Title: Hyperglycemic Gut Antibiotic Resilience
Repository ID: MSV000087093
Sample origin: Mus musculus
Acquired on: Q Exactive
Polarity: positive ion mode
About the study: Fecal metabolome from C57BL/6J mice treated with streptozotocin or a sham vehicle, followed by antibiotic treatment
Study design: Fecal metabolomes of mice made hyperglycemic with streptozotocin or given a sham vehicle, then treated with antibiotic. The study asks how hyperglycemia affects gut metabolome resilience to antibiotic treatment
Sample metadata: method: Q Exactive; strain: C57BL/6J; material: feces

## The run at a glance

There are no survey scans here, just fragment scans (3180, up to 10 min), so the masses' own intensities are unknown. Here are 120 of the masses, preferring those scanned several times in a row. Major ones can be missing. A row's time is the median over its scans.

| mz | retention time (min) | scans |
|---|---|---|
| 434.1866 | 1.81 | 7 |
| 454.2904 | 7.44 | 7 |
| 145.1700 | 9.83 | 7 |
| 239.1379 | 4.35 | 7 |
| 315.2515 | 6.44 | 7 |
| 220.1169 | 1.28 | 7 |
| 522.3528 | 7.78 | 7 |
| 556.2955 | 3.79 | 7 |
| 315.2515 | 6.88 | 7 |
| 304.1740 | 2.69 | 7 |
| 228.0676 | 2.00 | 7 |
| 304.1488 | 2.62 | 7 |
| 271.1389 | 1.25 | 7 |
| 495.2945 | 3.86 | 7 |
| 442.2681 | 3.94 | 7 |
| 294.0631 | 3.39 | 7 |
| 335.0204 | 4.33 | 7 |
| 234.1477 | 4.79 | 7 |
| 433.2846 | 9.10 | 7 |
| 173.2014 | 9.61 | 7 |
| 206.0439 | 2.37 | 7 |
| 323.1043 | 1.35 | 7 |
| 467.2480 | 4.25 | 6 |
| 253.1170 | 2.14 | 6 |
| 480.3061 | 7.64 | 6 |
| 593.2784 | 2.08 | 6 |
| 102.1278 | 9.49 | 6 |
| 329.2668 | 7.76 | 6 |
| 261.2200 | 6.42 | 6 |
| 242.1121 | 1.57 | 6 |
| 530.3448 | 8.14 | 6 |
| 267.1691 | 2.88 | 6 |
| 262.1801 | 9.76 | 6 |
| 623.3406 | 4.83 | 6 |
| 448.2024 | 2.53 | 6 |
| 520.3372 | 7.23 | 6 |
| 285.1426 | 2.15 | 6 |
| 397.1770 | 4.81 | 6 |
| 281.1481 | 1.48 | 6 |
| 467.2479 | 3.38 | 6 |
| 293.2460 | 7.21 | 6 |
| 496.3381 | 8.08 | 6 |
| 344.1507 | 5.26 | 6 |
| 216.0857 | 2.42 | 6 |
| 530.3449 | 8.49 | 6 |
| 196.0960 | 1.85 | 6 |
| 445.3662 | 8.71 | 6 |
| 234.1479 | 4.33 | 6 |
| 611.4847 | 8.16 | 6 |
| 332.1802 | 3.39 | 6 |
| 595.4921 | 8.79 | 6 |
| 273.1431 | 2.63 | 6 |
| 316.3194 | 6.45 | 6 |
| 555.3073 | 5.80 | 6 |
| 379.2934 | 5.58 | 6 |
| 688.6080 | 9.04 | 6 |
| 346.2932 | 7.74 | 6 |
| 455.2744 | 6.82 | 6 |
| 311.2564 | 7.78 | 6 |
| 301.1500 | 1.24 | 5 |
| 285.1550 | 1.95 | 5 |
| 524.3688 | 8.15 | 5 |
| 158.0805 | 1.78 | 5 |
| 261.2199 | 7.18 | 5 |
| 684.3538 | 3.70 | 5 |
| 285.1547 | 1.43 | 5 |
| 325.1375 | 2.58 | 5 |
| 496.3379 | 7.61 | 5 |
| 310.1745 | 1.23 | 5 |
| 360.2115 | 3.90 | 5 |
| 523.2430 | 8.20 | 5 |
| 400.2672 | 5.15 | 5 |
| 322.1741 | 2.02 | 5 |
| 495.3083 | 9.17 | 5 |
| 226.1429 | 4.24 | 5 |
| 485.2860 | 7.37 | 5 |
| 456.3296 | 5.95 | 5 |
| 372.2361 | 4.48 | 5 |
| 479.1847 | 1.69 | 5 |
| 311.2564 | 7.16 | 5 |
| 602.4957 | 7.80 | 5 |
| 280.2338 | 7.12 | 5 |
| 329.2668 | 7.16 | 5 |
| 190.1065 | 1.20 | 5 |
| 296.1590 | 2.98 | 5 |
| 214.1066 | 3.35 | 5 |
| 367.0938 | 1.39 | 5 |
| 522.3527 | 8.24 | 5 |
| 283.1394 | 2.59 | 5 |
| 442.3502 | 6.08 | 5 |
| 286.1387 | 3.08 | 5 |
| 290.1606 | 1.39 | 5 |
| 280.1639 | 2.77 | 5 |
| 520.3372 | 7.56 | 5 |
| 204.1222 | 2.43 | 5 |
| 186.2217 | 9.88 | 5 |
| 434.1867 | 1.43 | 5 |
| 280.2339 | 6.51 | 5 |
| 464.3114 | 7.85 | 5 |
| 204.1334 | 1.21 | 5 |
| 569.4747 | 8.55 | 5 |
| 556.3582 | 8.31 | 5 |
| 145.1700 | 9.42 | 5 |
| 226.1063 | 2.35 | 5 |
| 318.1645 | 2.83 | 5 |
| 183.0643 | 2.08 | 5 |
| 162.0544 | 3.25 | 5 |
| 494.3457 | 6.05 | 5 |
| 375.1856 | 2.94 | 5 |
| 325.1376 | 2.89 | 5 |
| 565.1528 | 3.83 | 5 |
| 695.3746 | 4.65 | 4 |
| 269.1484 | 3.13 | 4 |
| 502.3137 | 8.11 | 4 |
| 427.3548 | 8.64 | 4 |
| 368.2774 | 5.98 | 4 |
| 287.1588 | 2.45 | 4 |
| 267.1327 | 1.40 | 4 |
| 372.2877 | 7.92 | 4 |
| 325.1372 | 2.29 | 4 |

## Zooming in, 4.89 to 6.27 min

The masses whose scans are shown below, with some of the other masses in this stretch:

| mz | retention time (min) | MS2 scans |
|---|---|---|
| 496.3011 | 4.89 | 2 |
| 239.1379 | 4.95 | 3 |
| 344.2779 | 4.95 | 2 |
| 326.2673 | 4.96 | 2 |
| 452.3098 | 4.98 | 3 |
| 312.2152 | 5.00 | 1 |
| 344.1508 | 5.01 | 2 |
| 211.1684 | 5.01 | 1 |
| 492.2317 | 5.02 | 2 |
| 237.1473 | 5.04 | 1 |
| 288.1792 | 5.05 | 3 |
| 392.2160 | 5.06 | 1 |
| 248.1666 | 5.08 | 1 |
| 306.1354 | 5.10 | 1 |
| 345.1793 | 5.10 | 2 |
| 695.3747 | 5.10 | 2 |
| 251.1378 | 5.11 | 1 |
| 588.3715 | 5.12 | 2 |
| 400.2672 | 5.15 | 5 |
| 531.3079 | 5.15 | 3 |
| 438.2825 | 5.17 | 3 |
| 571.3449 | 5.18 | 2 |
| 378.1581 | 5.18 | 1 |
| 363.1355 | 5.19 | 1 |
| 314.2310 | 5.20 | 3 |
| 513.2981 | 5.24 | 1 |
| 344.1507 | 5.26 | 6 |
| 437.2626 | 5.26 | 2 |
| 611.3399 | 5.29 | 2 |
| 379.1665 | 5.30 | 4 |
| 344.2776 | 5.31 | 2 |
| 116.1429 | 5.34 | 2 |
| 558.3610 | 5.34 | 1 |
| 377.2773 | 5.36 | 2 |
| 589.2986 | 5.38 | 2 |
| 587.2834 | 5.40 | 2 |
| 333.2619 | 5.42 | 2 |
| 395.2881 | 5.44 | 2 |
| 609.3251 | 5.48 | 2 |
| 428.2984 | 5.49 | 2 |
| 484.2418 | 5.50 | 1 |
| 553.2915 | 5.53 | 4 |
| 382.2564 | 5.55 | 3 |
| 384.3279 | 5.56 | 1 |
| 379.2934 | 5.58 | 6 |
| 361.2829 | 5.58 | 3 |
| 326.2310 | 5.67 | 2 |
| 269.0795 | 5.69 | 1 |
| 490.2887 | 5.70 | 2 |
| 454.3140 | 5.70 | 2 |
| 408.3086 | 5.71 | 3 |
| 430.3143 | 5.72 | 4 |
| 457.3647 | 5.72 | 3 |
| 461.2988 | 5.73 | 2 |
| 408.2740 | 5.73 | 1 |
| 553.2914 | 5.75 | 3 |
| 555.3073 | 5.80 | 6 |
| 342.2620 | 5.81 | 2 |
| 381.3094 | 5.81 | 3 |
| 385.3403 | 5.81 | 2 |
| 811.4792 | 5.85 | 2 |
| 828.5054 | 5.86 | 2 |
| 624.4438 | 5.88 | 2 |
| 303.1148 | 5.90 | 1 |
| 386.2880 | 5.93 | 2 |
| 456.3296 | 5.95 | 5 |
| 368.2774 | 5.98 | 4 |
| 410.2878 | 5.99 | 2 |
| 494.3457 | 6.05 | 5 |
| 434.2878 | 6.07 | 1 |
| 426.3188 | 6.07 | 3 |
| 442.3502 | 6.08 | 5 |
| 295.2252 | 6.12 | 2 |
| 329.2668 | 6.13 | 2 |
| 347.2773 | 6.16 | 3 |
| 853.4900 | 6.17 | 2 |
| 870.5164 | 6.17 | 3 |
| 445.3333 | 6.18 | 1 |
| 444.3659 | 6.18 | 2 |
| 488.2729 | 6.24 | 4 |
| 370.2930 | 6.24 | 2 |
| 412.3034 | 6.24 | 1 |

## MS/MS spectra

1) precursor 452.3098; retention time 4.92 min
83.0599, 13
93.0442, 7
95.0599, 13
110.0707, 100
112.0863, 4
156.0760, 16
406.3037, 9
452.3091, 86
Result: Likely formula C24H41N3O5 ([M+H]+, ion C24H42N3O5+). Estimated probability 0.93. Likely class: Carboxylic acids and derivatives.
Peak formulas, by exact mass: 83.0599 = C4H7N2+ | 93.0442 = C5H5N2+ | 95.0599 = C5H7N2+ | 110.0707 = C5H8N3+ | 112.0863 = C5H10N3+ | 156.0760 = C6H10N3O2+ | 406.3037 = C23H40N3O3+ (CH2O2 lost) | 452.3091 = C24H42N3O5+ precursor
Candidates for C24H41N3O5 [M+H]+, with the chance of each: O=C(O)CCCCCCCCCCCCCCCCC(=O)NC(Cc1cnc[nH]1)C(=O)O (in silico) 9% | O=C(CCCCCCCC1OC1CCCCCCCCO)NC(Cc1cnc[nH]1)C(=O)O (in silico) 5% | not listed 86%

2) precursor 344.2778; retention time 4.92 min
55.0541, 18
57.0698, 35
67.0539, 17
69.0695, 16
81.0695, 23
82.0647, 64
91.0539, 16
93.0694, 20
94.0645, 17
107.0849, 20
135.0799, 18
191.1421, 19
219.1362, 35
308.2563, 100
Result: Ion formula C19H38NO4+; adduct and structure open. Estimated probability 0.99.
Peak formulas, by exact mass: 55.0541 = C4H7+ | 57.0698 = C4H9+ | 67.0539 = C5H7+ | 69.0695 = C5H9+ | 81.0695 = C6H9+ | 82.0647 = C5H8N+ | 91.0539 = C7H7+ | 93.0694 = C7H9+ | 94.0645 = C6H8N+ | 107.0849 = C8H11+ | 135.0799 = C9H11O+ | 308.2563 = C19H34NO2+ (2 H2O lost)

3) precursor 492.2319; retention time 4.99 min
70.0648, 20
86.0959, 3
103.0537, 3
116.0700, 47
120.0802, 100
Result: Ion formula C24H34N3O8+; adduct and structure open. Estimated probability 0.99. Likely class: Carboxylic acids and derivatives.
Peak formulas, by exact mass: 70.0648 = C4H8N+ | 116.0700 = C5H10NO2+ | 120.0802 = C8H10N+

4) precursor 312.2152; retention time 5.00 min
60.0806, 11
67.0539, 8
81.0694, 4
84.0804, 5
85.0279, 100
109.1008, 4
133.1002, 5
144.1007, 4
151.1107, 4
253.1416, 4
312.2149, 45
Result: CAR 10:2, C17H29NO4, [M+H]+; acylcarnitine by its class-specific fragments.
Peak formulas, by exact mass: 60.0806 = C3H10N+ | 67.0539 = C5H7+ | 84.0804 = C5H10N+ | 85.0279 = C4H5O2+ | 109.1008 = C8H13+ | 133.1002 = C10H13+ | 312.2149 = C17H30NO4+ precursor

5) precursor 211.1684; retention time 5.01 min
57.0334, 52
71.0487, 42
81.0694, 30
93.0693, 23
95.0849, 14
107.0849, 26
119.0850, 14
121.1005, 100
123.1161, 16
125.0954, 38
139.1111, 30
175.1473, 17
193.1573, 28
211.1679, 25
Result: Likely formula C13H22O2 ([M+H]+, ion C13H23O2+). Estimated probability 0.87.
Peak formulas, by exact mass: 57.0334 = C3H5O+ | 71.0487 = C4H7O+ | 81.0694 = C6H9+ | 93.0693 = C7H9+ | 95.0849 = C7H11+ | 107.0849 = C8H11+ | 121.1005 = C9H13+ (C4H10O2 lost) | 123.1161 = C9H15+ (C4H8O2 lost) | 125.0954 = C8H13O+ (C5H10O lost) | 139.1111 = C9H15O+ (C4H8O lost) | 175.1473 = C13H19+ (2 H2O lost) | 193.1573 = C13H21O+ (H2O lost) | 211.1679 = C13H23O2+ precursor

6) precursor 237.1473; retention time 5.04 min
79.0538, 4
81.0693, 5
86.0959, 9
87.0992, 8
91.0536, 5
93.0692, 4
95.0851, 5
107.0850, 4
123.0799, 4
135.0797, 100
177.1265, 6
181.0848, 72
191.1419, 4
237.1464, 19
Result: Ion formula C14H21O3+; adduct and structure open. Estimated probability 0.99.
Peak formulas, by exact mass: 79.0538 = C6H7+ | 81.0693 = C6H9+ | 91.0536 = C7H7+ | 95.0851 = C7H11+ | 135.0797 = C9H11O+ | 177.1265 = C12H17O+ (C2H4O2 lost) | 181.0848 = C10H13O3+ (C4H8 lost) | 237.1464 = C14H21O3+ precursor

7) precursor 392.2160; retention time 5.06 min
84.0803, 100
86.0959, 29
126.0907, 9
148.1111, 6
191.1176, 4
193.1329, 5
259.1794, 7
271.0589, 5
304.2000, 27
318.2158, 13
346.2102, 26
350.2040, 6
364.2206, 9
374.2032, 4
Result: Ion formula probably C20H30N3O5+. Estimated probability 0.78.
Peak formulas, by exact mass: 84.0803 = C5H10N+ | 86.0959 = C5H12N+ | 126.0907 = C7H12NO+ | 148.1111 = C10H14N+ | 191.1176 = C11H15N2O+ | 193.1329 = C11H17N2O+ | 259.1794 = C16H23N2O+ | 304.2000 = C17H26N3O2+ (C3H4O3 lost) | 318.2158 = C18H28N3O2+ (C2H2O3 lost) | 346.2102 = C19H28N3O3+ (CH2O2 lost) | 350.2040 = C18H28N3O4+ (C2H2O lost) | 364.2206 = C19H30N3O4+ (CO lost)

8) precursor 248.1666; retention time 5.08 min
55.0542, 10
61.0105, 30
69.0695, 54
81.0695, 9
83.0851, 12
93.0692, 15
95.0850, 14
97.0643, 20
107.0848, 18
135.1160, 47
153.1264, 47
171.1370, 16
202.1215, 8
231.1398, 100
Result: Ion formula C12H26NO2S+; adduct and structure open. Estimated probability 0.98.
Peak formulas, by exact mass: 55.0542 = C4H7+ | 61.0105 = C2H5S+ | 69.0695 = C5H9+ | 81.0695 = C6H9+ | 83.0851 = C6H11+ | 93.0692 = C7H9+ | 95.0850 = C7H11+ | 97.0643 = C6H9O+ | 107.0848 = C8H11+ | 135.1160 = C10H15+ | 153.1264 = C10H17O+ | 171.1370 = C10H19O2+ (C2H7NS lost) | 231.1398 = C12H23O2S+ (NH3 lost)

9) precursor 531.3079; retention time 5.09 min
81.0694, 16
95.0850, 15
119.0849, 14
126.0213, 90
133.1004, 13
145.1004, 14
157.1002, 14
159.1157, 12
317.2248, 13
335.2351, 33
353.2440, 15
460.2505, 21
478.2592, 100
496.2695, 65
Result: Level 3: related to the [M+NH4]+ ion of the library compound, CC(CCC(=O)O)C1CCC2C3C(O)CC4CC(NCCS(=O)(=O)O)CCC4(C)C3CC(O)C12C, with -H2 (-2.0157 Da). Likely C26H43NO7S, observed as [M+NH4]+. Most simply two fewer hydrogens (one more ring or double bond), position undetermined. The link is tentative.
Peak formulas, by exact mass: 81.0694 = C6H9+ | 95.0850 = C7H11+ | 119.0849 = C9H11+ | 126.0213 = C2H8NO3S+ | 133.1004 = C10H13+ | 145.1004 = C11H13+ | 157.1002 = C12H13+ | 159.1157 = C12H15+ | 460.2505 = C26H38NO4S+ | 478.2592 = C26H40NO5S+ (2 H2O + NH3 lost) | 496.2695 = C26H42NO6S+ (H2O + NH3 lost)

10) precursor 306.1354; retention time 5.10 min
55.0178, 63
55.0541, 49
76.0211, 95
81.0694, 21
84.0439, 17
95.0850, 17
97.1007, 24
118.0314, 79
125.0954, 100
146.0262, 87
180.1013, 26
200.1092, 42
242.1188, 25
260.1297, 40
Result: Likely formula C13H23NO5S ([M+H]+, ion C13H24NO5S+). Estimated probability 0.96. Likely class: Carboxylic acids and derivatives.
Peak formulas, by exact mass: 55.0178 = C3H3O+ | 55.0541 = C4H7+ | 76.0211 = C2H6NS+ | 81.0694 = C6H9+ | 84.0439 = C4H6NO+ | 95.0850 = C7H11+ | 97.1007 = C7H13+ | 118.0314 = C4H8NOS+ | 125.0954 = C8H13O+ | 146.0262 = C5H8NO2S+ | 180.1013 = C10H14NO2+ | 200.1092 = C10H18NOS+ | 242.1188 = C12H20NO2S+ (CH2O2 + H2O lost) | 260.1297 = C12H22NO3S+ (CH2O2 lost)

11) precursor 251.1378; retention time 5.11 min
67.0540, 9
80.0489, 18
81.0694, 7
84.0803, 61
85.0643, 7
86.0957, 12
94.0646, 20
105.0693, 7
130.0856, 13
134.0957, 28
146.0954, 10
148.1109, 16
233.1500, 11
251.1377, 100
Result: Ion formula probably C13H19N2O3+. Estimated probability 0.78.
Peak formulas, by exact mass: 67.0540 = C5H7+ | 80.0489 = C5H6N+ | 81.0694 = C6H9+ | 84.0803 = C5H10N+ | 85.0643 = C5H9O+ | 86.0957 = C5H12N+ | 94.0646 = C6H8N+ | 105.0693 = C8H9+ | 130.0856 = C6H12NO2+ | 134.0957 = C9H12N+ | 146.0954 = C10H12N+ | 148.1109 = C10H14N+ | 251.1377 = C13H19N2O3+ precursor

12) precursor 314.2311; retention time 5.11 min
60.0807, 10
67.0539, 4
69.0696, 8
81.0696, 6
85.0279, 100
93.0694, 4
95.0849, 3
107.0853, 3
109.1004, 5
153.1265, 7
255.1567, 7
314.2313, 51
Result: [M+H]+ of CAR 10:1, C17H31NO4 (rule-based lipid annotation). Double-bond position and branching are not determined.
Peak formulas, by exact mass: 60.0807 = C3H10N+ | 69.0696 = C5H9+ | 81.0696 = C6H9+ | 85.0279 = C4H5O2+ | 109.1004 = C8H13+ | 153.1265 = C10H17O+ | 255.1567 = C14H23O4+ (C3H9N lost) | 314.2313 = C17H32NO4+ precursor

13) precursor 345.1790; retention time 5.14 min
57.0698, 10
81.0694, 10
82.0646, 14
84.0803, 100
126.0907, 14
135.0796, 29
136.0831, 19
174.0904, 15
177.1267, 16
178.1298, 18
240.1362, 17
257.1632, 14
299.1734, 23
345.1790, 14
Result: Ion formula probably C19H25N2O4+. Estimated probability 0.54.
Peak formulas, by exact mass: 57.0698 = C4H9+ | 81.0694 = C6H9+ | 82.0646 = C5H8N+ | 84.0803 = C5H10N+ | 126.0907 = C7H12NO+ | 135.0796 = C9H11O+ | 174.0904 = C11H12NO+ | 177.1267 = C12H17O+ | 240.1362 = C16H18NO+ | 257.1632 = C16H21N2O+ (C3H4O3 lost) | 299.1734 = C18H23N2O2+ (CH2O2 lost) | 345.1790 = C19H25N2O4+ precursor

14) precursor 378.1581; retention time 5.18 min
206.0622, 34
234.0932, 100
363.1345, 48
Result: No confident match or formula.

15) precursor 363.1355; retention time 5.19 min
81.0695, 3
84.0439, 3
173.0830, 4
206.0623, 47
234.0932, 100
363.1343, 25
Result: Ion formula probably C18H23N2O4S+. Estimated probability 0.82.
Peak formulas, by exact mass: 206.0623 = C11H12NOS+ | 234.0932 = C13H16NOS+ | 363.1343 = C18H23N2O4S+ precursor

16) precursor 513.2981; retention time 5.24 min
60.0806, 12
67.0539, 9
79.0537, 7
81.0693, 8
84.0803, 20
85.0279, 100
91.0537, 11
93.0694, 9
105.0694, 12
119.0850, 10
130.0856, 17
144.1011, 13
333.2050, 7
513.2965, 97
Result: Ion formula probably C26H45N2O6S+. Another ion of the same compound would help confirm this. Estimated probability 0.72.
Peak formulas, by exact mass: 60.0806 = C3H10N+ | 67.0539 = C5H7+ | 79.0537 = C6H7+ | 81.0693 = C6H9+ | 84.0803 = C5H10N+ | 85.0279 = C4H5O2+ | 91.0537 = C7H7+ | 93.0694 = C7H9+ | 105.0694 = C8H9+ | 119.0850 = C9H11+ | 130.0856 = C6H12NO2+ | 144.1011 = C7H14NO2+ | 333.2050 = C20H29O4+ | 513.2965 = C26H45N2O6S+ precursor

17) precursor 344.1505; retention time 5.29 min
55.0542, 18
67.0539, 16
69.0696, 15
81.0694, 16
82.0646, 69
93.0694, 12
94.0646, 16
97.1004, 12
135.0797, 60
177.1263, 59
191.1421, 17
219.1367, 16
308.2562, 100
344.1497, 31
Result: Ion formula probably C16H26NO5S+. A better scan would help confirm this. Estimated probability 0.72.
Peak formulas, by exact mass: 55.0542 = C4H7+ | 67.0539 = C5H7+ | 69.0696 = C5H9+ | 81.0694 = C6H9+ | 82.0646 = C5H8N+ | 93.0694 = C7H9+ | 94.0646 = C6H8N+ | 97.1004 = C7H13+ | 135.0797 = C9H11O+ | 177.1263 = C12H17O+ | 191.1421 = C13H19O+ | 219.1367 = C14H19O2+ | 344.1497 = C16H26NO5S+ precursor

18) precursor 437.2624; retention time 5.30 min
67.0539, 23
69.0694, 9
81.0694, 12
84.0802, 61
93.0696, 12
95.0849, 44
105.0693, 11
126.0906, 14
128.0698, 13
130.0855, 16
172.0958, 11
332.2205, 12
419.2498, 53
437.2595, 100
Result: Ion formula probably C23H37N2O6+. Estimated probability 0.83.
Peak formulas, by exact mass: 67.0539 = C5H7+ | 69.0694 = C5H9+ | 81.0694 = C6H9+ | 84.0802 = C5H10N+ | 93.0696 = C7H9+ | 95.0849 = C7H11+ | 105.0693 = C8H9+ | 126.0906 = C7H12NO+ | 128.0698 = C6H10NO2+ | 130.0855 = C6H12NO2+ | 172.0958 = C8H14NO3+ | 332.2205 = C20H30NO3+ | 437.2595 = C23H37N2O6+ precursor

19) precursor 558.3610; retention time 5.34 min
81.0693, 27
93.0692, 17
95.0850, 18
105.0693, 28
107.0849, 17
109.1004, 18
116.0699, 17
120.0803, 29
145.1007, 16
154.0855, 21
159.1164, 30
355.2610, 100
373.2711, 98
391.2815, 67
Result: Ion formula C29H52NO9+; adduct and structure open. Estimated probability 1.00.
Peak formulas, by exact mass: 81.0693 = C6H9+ | 93.0692 = C7H9+ | 95.0850 = C7H11+ | 105.0693 = C8H9+ | 107.0849 = C8H11+ | 109.1004 = C8H13+ | 145.1007 = C11H13+ | 154.0855 = C8H12NO2+ | 159.1164 = C12H15+ | 391.2815 = C24H39O4+

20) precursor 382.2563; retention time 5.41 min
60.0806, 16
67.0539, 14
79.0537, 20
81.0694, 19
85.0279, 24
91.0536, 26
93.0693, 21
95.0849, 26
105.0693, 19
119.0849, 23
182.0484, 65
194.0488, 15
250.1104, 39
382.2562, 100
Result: Ion formula C21H36NO5+; adduct and structure open. A better scan would help confirm this. Estimated probability 0.95.
Peak formulas, by exact mass: 60.0806 = C3H10N+ | 67.0539 = C5H7+ | 79.0537 = C6H7+ | 81.0694 = C6H9+ | 85.0279 = C4H5O2+ | 91.0536 = C7H7+ | 93.0693 = C7H9+ | 95.0849 = C7H11+ | 105.0693 = C8H9+ | 119.0849 = C9H11+ | 382.2562 = C21H36NO5+ precursor

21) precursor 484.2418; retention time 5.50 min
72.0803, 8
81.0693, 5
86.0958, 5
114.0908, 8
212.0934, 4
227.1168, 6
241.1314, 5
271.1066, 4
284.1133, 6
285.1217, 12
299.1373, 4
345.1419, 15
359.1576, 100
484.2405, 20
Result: Ion formula probably C26H34N3O6+. The call may need more than this one scan. Estimated probability 0.51.
Peak formulas, by exact mass: 72.0803 = C4H10N+ | 81.0693 = C6H9+ | 86.0958 = C5H12N+ | 114.0908 = C6H12NO+ | 227.1168 = C14H15N2O+ | 241.1314 = C15H17N2O+ | 285.1217 = C16H17N2O3+ | 299.1373 = C17H19N2O3+ | 345.1419 = C18H21N2O5+ | 359.1576 = C19H23N2O5+ | 484.2405 = C26H34N3O6+ precursor

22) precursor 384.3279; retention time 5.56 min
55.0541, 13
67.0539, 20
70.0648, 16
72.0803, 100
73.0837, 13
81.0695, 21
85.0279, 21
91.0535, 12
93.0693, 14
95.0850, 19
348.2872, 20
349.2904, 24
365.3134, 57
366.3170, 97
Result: Ion formula probably C22H43N2O3+. What was isolated is the M+1 isotope of that ion. Estimated probability 0.74.

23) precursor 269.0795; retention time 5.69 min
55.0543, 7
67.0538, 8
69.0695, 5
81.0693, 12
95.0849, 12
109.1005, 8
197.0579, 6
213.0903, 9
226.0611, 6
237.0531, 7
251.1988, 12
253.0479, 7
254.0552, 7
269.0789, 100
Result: Neutral losses: CH4O to 237.0531. Small ions: 109.1005 C8H13+, 95.0849 C7H11+, 81.0693 C6H9+, 69.0695 C5H9+, 67.0538 C5H7+, 55.0543 C4H7+.

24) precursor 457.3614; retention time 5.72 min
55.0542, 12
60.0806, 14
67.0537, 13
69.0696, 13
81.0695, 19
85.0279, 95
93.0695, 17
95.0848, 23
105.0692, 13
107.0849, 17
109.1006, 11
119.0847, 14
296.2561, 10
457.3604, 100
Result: A weak lead: CAR 16:0;O, C23H45NO5, [M+CH3CN+H]+. Another ion of the same compound would help confirm this. Estimated probability 0.55.
Peak formulas, by exact mass: 55.0542 = C4H7+ | 60.0806 = C3H10N+ | 67.0537 = C5H7+ | 69.0696 = C5H9+ | 81.0695 = C6H9+ | 85.0279 = C4H5O2+ | 93.0695 = C7H9+ | 95.0848 = C7H11+ | 105.0692 = C8H9+ | 107.0849 = C8H11+ | 109.1006 = C8H13+ | 119.0847 = C9H11+ | 296.2561 = C18H34NO2+ | 457.3604 = C25H49N2O5+ precursor

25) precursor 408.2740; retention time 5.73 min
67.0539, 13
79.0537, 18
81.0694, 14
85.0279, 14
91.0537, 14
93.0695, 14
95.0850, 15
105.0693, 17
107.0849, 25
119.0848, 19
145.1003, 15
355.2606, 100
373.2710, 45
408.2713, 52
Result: Small ions: 145.1003 C11H13+, 119.0848 C9H11+, 107.0849 C8H11+, 105.0693 C8H9+, 95.0850 C7H11+, 93.0695 C7H9+, 91.0537 C7H7+, 85.0279 C4H5O2+, 81.0694 C6H9+, 79.0537 C6H7+, 67.0539 C5H7+.

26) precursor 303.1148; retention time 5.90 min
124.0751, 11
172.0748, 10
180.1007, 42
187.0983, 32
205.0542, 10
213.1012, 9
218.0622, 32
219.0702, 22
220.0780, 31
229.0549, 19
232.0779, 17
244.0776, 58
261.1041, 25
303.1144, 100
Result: Ion formula probably C16H19N2O2S+. Estimated probability 0.69.
Peak formulas, by exact mass: 124.0751 = C7H10NO+ | 172.0748 = C11H10NO+ | 180.1007 = C10H14NO2+ | 187.0983 = C12H13NO+• | 205.0542 = C11H11NOS+• | 213.1012 = C13H13N2O+ (C3H6OS lost) | 218.0622 = C12H12NOS+ (C4H7NO lost) | 219.0702 = C12H13NOS+• | 220.0780 = C12H14NOS+ (C4H5NO lost) | 229.0549 = C13H11NOS+• | 232.0779 = C13H14NOS+ (C3H5NO lost) | 244.0776 = C14H14NOS+ (C2H5NO lost) | 261.1041 = C14H17N2OS+ (C2H2O lost) | 303.1144 = C16H19N2O2S+ precursor

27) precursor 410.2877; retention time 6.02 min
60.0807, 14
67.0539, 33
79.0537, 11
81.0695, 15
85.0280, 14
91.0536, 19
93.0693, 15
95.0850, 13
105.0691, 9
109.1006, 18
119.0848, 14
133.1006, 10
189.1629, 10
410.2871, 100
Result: Level 3: CAR 16:3;O | C23H39NO5 | [M+H]+. The places of the oxygens and of any double bond are not determined.
Peak formulas, by exact mass: 60.0807 = C3H10N+ | 67.0539 = C5H7+ | 79.0537 = C6H7+ | 81.0695 = C6H9+ | 85.0280 = C4H5O2+ | 91.0536 = C7H7+ | 93.0693 = C7H9+ | 95.0850 = C7H11+ | 105.0691 = C8H9+ | 109.1006 = C8H13+ | 119.0848 = C9H11+ | 133.1006 = C10H13+ | 189.1629 = C14H21+ | 410.2871 = C23H40NO5+ precursor

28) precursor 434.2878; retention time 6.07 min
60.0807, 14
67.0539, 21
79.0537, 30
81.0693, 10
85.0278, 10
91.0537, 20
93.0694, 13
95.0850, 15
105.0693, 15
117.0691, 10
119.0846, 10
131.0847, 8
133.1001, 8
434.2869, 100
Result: Ion formula C25H40NO5+; adduct and structure open. Estimated probability 1.00.
Peak formulas, by exact mass: 60.0807 = C3H10N+ | 67.0539 = C5H7+ | 79.0537 = C6H7+ | 81.0693 = C6H9+ | 85.0278 = C4H5O2+ | 91.0537 = C7H7+ | 93.0694 = C7H9+ | 95.0850 = C7H11+ | 105.0693 = C8H9+ | 117.0691 = C9H9+ | 119.0846 = C9H11+ | 131.0847 = C10H11+ | 133.1001 = C10H13+ | 434.2869 = C25H40NO5+ precursor

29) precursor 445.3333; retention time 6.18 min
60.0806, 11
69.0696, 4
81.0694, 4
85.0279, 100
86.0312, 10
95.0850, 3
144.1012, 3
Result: A weak lead: CAR 17:1;O2, C24H45NO6, [M+H]+. What was isolated is the M+1 isotope of that ion. Estimated probability 0.68.

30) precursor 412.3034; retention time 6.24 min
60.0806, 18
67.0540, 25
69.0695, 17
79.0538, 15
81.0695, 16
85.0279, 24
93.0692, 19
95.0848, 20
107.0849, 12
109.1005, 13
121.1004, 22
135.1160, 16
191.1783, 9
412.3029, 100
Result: CAR 16:2;O, C23H41NO5, [M+H]+; acylcarnitine by its class-specific fragments. The places of the oxygens and of any double bond are not determined.
Peak formulas, by exact mass: 60.0806 = C3H10N+ | 67.0540 = C5H7+ | 69.0695 = C5H9+ | 79.0538 = C6H7+ | 81.0695 = C6H9+ | 85.0279 = C4H5O2+ | 93.0692 = C7H9+ | 95.0848 = C7H11+ | 107.0849 = C8H11+ | 109.1005 = C8H13+ | 121.1004 = C9H13+ | 135.1160 = C10H15+ | 191.1783 = C14H23+ | 412.3029 = C23H42NO5+ precursor

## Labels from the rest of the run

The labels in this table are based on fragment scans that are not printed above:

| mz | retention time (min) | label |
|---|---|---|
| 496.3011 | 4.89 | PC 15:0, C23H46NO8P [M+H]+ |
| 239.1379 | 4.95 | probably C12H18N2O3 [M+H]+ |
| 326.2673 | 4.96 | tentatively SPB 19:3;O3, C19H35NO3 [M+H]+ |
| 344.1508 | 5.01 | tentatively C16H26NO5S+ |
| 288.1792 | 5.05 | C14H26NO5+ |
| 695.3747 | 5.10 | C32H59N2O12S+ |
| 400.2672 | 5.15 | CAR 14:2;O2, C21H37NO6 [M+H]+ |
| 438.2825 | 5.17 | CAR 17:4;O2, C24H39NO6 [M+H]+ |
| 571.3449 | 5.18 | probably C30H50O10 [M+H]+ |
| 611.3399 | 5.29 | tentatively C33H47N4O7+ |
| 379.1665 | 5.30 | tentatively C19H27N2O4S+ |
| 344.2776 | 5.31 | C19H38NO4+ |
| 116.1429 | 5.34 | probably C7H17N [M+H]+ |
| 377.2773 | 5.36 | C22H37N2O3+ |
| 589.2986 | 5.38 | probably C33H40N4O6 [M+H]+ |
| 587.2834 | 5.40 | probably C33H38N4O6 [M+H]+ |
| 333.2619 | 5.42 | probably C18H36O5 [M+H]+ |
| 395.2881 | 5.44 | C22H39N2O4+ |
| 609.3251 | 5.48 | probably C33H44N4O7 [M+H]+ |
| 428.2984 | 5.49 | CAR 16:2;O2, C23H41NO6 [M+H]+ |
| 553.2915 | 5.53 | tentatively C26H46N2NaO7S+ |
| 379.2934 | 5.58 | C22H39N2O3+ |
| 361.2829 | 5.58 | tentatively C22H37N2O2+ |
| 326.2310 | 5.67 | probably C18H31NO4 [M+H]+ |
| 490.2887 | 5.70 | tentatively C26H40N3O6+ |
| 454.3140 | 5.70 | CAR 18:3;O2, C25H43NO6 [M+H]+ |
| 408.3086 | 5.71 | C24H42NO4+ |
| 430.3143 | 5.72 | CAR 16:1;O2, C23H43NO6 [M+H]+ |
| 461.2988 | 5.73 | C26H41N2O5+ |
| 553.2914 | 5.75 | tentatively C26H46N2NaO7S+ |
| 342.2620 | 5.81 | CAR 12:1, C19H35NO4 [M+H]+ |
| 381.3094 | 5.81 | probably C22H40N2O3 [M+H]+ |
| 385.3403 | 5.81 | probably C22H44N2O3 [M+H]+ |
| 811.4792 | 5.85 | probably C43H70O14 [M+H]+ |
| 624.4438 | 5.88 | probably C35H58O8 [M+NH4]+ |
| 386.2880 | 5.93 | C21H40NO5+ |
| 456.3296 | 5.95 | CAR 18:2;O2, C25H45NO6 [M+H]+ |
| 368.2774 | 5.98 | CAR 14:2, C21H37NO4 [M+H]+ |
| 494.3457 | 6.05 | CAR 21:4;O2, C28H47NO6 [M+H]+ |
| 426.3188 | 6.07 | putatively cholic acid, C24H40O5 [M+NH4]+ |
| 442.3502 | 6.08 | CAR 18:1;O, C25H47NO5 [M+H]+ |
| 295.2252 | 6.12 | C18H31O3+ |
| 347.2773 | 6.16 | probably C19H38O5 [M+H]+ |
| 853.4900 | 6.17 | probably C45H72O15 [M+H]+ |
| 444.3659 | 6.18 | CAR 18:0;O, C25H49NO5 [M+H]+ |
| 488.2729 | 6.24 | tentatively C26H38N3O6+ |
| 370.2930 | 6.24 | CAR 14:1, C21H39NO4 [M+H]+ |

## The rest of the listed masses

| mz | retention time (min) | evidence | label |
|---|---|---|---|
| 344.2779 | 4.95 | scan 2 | C19H38NO4+ |
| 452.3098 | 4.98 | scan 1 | probably C24H41N3O5 [M+H]+ |
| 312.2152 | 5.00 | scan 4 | CAR 10:2, C17H29NO4 [M+H]+ |
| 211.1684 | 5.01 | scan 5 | probably C13H22O2 [M+H]+ |
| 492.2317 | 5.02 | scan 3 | C24H34N3O8+ |
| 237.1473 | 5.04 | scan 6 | C14H21O3+ |
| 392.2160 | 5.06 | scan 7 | tentatively C20H30N3O5+ |
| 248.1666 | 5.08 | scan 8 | C12H26NO2S+ |
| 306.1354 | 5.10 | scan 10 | probably C13H23NO5S [M+H]+ |
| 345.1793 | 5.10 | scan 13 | tentatively C19H25N2O4+ |
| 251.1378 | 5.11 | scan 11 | tentatively C13H19N2O3+ |
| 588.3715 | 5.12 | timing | probably [M+NH4]+ of the molecule that gives 571.3449 (C30H50O10) |
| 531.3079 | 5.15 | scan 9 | probably C26H43NO7S [M+NH4]+ |
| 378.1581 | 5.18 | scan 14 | unassigned |
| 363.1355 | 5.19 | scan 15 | tentatively C18H23N2O4S+ |
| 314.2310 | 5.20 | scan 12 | CAR 10:1, C17H31NO4 [M+H]+ |
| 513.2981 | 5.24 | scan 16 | tentatively C26H45N2O6S+ |
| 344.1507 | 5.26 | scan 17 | tentatively C16H26NO5S+ |
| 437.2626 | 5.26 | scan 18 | tentatively C23H37N2O6+ |
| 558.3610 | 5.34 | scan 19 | C29H52NO9+ |
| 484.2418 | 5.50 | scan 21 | tentatively C26H34N3O6+ |
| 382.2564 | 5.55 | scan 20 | probably C21H36NO5+ |
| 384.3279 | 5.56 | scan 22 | perhaps an isotope peak of C22H43N2O3+ |
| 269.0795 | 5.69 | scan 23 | unassigned |
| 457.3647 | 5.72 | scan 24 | tentatively CAR 16:0;O, C23H45NO5 [M+CH3CN+H]+ |
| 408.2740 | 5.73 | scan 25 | unassigned |
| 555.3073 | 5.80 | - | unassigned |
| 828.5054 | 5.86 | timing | probably [M+NH4]+ of the molecule that gives 811.4792 (C43H70O14) |
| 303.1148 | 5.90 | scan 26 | tentatively C16H19N2O2S+ |
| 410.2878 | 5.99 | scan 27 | CAR 16:3;O, C23H39NO5 [M+H]+ |
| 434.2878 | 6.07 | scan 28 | C25H40NO5+ |
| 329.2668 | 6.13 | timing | probably [M+H-H2O]+ of the molecule that gives 347.2773 (C19H38O5) |
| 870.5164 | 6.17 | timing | probably [M+NH4]+ of the molecule that gives 853.4900 (C45H72O15) |
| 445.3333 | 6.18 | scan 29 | perhaps an isotope peak of C24H46NO6+ |
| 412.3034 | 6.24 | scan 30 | CAR 16:2;O, C23H41NO5 [M+H]+ |

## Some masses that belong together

- At 5.18 min, 2 masses probably come from one molecule, C30H50O10: 571.3449 [M+H]+ and 588.3715 [M+NH4]+.
- At 5.85 min, 2 masses probably come from one molecule, C43H70O14: 811.4792 [M+H]+ and 828.5054 [M+NH4]+.
- At 6.16 min, 2 masses probably come from one molecule, C19H38O5: 347.2773 [M+H]+ and 329.2668 [M+H-H2O]+.
- At 6.17 min, 2 masses probably come from one molecule, C45H72O15: 853.4900 [M+H]+ and 870.5164 [M+NH4]+.